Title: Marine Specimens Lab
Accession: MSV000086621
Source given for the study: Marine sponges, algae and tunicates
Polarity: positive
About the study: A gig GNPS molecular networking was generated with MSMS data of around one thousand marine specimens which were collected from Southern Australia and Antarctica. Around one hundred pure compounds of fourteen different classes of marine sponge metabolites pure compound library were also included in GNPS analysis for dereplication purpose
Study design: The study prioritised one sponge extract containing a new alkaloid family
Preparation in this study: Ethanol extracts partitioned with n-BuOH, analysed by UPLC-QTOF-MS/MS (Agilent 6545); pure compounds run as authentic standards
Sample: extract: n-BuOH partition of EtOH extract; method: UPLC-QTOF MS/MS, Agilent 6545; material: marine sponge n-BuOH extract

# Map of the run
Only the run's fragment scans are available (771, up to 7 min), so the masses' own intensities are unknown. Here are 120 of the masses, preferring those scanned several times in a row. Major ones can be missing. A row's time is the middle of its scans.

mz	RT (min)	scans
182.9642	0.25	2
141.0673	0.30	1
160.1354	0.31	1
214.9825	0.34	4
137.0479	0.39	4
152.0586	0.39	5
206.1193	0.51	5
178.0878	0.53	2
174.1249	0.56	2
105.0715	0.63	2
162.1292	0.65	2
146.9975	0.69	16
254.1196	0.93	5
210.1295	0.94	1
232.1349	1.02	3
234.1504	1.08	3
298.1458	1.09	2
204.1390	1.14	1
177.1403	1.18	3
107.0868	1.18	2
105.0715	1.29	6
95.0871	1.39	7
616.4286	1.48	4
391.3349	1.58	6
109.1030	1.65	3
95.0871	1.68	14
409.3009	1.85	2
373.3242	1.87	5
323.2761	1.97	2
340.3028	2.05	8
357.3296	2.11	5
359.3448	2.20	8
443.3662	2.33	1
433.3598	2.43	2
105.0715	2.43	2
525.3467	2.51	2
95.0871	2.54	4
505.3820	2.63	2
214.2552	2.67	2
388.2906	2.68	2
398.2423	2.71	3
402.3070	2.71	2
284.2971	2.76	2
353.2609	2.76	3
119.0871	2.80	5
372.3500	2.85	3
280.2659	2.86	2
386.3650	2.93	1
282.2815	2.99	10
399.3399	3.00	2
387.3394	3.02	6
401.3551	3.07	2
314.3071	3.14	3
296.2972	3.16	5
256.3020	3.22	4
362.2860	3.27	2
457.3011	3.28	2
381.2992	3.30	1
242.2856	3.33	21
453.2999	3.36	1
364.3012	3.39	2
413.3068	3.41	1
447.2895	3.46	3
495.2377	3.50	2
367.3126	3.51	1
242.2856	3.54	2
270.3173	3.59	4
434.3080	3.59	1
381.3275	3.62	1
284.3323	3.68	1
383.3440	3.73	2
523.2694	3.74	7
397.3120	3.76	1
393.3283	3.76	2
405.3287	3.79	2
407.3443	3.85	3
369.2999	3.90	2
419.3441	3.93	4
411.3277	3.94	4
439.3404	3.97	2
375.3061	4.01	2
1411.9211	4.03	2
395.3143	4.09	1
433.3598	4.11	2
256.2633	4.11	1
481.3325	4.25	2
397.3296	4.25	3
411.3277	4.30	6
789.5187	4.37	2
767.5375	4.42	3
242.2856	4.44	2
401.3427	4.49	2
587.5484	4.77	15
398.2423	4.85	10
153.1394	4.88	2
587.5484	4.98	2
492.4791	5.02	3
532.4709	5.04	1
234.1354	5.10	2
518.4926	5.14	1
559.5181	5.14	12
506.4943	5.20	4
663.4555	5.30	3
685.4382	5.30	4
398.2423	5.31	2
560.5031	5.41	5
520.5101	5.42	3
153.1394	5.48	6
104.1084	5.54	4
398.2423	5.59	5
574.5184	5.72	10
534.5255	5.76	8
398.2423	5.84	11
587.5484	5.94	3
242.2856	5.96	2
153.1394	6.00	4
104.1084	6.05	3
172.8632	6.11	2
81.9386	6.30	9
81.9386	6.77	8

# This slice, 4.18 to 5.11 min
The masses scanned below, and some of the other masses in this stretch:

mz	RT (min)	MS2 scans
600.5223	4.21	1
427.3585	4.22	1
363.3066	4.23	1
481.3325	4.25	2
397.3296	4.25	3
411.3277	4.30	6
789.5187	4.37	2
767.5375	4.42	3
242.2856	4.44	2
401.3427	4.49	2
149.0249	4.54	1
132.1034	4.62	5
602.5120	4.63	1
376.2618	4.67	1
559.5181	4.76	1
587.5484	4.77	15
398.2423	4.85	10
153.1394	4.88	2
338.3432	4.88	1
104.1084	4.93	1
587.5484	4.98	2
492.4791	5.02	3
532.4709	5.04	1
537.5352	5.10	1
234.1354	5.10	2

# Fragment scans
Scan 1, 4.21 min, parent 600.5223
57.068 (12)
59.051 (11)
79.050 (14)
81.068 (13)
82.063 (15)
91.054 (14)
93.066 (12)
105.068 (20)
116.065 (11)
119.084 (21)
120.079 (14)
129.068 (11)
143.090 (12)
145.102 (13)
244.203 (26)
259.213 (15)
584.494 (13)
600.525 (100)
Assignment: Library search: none. No formula scored well. By mass alone: 145.102 C11H13+.

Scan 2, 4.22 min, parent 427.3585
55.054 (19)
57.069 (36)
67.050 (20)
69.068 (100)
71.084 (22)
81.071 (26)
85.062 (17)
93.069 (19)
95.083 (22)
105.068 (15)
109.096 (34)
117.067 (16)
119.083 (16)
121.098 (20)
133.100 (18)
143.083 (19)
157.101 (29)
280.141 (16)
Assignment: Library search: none. No formula scored well. By mass alone: 81.071 C6H9+, 71.084 C5H11+, 69.068 C5H9+, 57.069 C4H9+, 55.054 C4H7+.

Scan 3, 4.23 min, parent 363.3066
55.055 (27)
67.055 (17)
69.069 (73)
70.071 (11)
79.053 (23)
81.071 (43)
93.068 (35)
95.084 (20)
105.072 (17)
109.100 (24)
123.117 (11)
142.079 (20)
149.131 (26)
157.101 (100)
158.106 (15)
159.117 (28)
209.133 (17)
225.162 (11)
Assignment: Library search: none. Formula candidates: C27H39+ 0.14. By mass alone: 159.117 C12H15+, 157.101 C12H13+, 81.071 C6H9+, 69.069 C5H9+, 55.055 C4H7+.

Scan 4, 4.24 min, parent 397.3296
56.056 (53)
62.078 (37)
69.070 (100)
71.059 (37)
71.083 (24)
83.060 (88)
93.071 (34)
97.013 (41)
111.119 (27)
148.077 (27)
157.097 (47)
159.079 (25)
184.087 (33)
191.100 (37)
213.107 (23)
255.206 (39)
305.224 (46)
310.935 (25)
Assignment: Ion formula probably C24H45O4+. A better scan would help confirm this. Some main peaks are unassigned, so the spectrum may be mixed.

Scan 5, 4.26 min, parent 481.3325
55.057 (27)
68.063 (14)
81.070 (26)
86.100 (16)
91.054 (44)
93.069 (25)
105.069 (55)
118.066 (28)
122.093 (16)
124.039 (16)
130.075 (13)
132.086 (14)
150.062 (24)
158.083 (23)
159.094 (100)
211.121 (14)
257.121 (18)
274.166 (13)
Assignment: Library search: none. No formula scored well. By mass alone: 118.066 C8H8N+, 81.070 C6H9+.

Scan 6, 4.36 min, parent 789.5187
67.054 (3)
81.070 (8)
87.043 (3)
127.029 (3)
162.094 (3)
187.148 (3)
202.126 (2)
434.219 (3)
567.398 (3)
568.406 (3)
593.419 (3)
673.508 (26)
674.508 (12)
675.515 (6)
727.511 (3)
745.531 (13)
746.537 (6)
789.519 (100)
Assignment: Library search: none. No formula scored well. Neutral losses: CO2 to 745.531. By mass alone: 87.043 C4H7O2+, 81.070 C6H9+, 67.054 C5H7+.

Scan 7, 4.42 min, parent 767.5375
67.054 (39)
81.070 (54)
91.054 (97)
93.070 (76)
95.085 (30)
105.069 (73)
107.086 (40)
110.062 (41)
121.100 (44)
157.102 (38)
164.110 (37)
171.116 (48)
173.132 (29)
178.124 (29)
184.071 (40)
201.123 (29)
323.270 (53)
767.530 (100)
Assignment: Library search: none. No formula scored well. By mass alone: 157.102 C12H13+, 107.086 C8H11+, 93.070 C7H9+, 91.054 C7H7+, 81.070 C6H9+. Possible markers: 91.054 (benzyl or tropylium).

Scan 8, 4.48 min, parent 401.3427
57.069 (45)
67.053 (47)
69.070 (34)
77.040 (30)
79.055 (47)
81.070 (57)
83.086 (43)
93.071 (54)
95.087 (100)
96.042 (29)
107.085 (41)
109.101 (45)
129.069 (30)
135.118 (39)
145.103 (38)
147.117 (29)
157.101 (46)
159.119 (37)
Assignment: Ion formula probably C27H45O2+. Confidence 0.84.
Possible structures for C27H44O2 [M+H]+ (probability): alfacalcidol, C=C1C(=CC=C2CCCC3(C)C2CCC3C(C)CCCC(C)C)CC(O)CC1O: 35% | Gefarnate, CC(C)=CCCC(C)=CCCC(C)=CCCC(=O)OCC=C(C)CCC=C(C)C: 6% | 3beta-hydroxy-5-cholesten-26-al, CC(C=O)CCCC(C)C1CCC2C3CC=C4CC(O)CCC4(C)C3CCC12C: 4% | none of these: 55%

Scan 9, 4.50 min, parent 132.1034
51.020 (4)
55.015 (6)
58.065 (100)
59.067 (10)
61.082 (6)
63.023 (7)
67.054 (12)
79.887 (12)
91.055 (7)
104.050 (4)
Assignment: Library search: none. No formula scored well.

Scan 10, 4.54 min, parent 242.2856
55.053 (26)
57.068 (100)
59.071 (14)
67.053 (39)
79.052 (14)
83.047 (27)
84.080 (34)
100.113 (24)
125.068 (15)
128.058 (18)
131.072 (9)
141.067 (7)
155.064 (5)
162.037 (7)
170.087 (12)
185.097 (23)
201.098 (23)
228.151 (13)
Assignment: Ion formula probably C16H36N+. A better scan would help confirm this. Some main peaks are unassigned, so the spectrum may be mixed.

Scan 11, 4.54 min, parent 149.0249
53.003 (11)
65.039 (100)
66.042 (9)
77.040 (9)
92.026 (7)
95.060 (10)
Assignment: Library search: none. Formula candidates: C5H9O3S+ 0.08.

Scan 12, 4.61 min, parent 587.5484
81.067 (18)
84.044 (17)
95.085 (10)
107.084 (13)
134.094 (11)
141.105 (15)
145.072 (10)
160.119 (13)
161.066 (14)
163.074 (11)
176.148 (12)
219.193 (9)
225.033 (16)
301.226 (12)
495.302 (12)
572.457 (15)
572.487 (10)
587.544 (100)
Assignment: The ion is C36H72N2NaO2+. Another ion of the same compound would help confirm this.

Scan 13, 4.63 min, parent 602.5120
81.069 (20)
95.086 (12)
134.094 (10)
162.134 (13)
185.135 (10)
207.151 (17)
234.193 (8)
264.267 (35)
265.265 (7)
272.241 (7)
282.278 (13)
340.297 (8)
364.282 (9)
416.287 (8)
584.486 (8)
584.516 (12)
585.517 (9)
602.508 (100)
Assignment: A weak lead: Cer 38:5;O3, C38H67NO4, [M+H]+.

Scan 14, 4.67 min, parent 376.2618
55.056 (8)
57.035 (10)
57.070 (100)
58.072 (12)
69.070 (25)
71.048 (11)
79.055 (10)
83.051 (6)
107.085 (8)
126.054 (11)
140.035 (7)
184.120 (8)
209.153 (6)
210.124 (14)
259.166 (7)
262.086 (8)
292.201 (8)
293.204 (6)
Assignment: Ion formula probably C21H34N3O3+. A better scan would help confirm this. Confidence 0.67.
Possible structures for C21H33N3O3 [M+H]+ (probability): CC(C)(C)C(=O)Nc1cc(NC(=O)C(C)(C)C)cc(NC(=O)C(C)(C)C)c1: 17% | none of these: 83%

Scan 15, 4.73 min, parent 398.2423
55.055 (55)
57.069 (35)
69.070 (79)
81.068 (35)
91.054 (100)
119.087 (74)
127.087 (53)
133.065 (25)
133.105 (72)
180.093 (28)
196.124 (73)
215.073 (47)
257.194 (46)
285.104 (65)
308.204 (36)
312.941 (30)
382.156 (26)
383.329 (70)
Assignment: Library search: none. No formula scored well. By mass alone: 127.087 C6H11N2O+, 69.070 C5H9+, 57.069 C4H9+, 55.055 C4H7+.

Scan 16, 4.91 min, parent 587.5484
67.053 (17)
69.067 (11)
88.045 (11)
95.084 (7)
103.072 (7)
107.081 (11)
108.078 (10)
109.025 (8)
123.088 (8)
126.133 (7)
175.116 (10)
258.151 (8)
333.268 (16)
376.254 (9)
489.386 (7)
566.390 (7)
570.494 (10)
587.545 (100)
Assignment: The ion is C36H72N2NaO2+. Another ion of the same compound would help confirm this.

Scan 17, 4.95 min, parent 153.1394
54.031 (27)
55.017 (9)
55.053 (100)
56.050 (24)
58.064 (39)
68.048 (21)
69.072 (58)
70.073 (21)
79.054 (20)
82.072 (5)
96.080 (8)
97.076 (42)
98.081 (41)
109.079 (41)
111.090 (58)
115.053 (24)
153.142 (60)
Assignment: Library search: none. No formula scored well. By mass alone: 97.076 C5H9N2+, 58.064 C3H8N+, 56.050 C3H6N+.

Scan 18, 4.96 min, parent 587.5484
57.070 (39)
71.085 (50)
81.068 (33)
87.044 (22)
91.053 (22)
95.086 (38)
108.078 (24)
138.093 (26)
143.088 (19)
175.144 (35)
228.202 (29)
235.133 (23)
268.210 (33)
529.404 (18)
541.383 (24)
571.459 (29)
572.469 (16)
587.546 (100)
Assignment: The ion is C36H72N2NaO2+. Another ion of the same compound would help confirm this.

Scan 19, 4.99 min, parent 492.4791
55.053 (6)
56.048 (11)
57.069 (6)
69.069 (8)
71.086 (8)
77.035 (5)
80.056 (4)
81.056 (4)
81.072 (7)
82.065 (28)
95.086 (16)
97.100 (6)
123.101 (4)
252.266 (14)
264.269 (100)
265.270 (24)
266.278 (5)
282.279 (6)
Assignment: A weak lead: Cer 32:1;O2, C32H63NO3, [M+H-H2O]+. Confidence 0.57.

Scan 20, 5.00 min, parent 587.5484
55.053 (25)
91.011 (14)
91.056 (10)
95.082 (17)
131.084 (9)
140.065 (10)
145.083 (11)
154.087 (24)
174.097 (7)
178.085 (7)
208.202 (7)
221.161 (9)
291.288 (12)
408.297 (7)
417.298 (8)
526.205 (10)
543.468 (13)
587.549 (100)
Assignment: The ion is C36H72N2NaO2+. Another ion of the same compound would help confirm this.

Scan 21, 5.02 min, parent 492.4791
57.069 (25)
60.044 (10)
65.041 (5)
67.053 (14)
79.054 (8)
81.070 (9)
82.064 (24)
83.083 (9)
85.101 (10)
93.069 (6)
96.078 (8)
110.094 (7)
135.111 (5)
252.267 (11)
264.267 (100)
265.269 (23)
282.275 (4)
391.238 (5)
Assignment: Fragments: 264.267 C18H34N+, 82.064 C5H8N+, 57.069 C4H9+. A weak lead: Cer 32:1;O2, C32H63NO3, [M+H-H2O]+. Confidence 0.58.

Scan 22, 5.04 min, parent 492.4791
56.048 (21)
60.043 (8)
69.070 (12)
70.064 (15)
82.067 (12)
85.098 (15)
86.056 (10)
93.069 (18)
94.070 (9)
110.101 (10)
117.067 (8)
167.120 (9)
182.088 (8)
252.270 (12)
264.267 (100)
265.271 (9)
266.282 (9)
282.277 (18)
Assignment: Peaks explained: 282.277 C18H36NO+, 264.267 C18H34N+, 93.069 C7H9+, 56.048 C3H6N+. A weak lead: Cer 32:1;O2, C32H63NO3, [M+H-H2O]+. Confidence 0.66.

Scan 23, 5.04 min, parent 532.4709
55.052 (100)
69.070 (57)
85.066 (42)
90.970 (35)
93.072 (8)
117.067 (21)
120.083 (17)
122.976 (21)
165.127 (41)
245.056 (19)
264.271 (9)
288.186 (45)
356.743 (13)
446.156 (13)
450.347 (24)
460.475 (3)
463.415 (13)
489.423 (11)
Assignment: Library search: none. No formula scored well. By mass alone: 85.066 C5H9O+, 69.070 C5H9+.

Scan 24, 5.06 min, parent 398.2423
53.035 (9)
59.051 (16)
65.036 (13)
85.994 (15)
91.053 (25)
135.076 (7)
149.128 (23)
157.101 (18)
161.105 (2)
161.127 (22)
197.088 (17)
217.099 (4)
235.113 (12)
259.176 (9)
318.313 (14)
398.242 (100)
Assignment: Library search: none. No formula scored well. By mass alone: 157.101 C12H13+, 149.128 C6H17N2O2+, 59.051 C3H7O+.

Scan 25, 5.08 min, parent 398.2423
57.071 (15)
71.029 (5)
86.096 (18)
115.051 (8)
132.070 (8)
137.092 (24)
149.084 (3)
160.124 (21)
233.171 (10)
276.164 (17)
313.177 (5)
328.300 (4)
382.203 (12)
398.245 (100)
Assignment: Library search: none. Formula candidates: C23H32N3O3+ 0.32. By mass alone: 86.096 C5H12N+, 57.071 C4H9+. Possible markers: 86.096 (leucine or isoleucine immonium).

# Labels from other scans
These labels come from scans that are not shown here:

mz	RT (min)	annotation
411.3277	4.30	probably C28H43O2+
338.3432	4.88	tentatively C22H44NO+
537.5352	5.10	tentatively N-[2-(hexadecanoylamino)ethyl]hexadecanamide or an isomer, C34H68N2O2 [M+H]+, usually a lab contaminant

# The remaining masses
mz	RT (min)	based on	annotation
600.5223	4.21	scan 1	unknown
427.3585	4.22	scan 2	unknown
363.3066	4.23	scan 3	unknown
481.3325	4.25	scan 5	unknown
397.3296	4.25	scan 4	tentatively C24H45O4+ (the spectrum may be mixed)
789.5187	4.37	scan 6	unknown
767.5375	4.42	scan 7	unknown
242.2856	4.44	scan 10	tentatively C16H36N+ (the spectrum may be mixed)
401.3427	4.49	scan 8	tentatively C27H45O2+
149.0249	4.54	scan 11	unknown
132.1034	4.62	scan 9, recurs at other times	unknown (perhaps background, or a peak's tail)
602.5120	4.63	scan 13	tentatively Cer 38:5;O3, C38H67NO4 [M+H]+
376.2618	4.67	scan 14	tentatively C21H34N3O3+
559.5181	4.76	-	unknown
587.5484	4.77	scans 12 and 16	probably C36H72N2NaO2+
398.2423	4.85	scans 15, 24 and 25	unknown
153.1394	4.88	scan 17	unknown
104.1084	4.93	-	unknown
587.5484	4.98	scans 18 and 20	probably C36H72N2NaO2+
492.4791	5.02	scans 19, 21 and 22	tentatively Cer 32:1;O2, C32H63NO3 [M+H-H2O]+
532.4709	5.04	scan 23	unknown
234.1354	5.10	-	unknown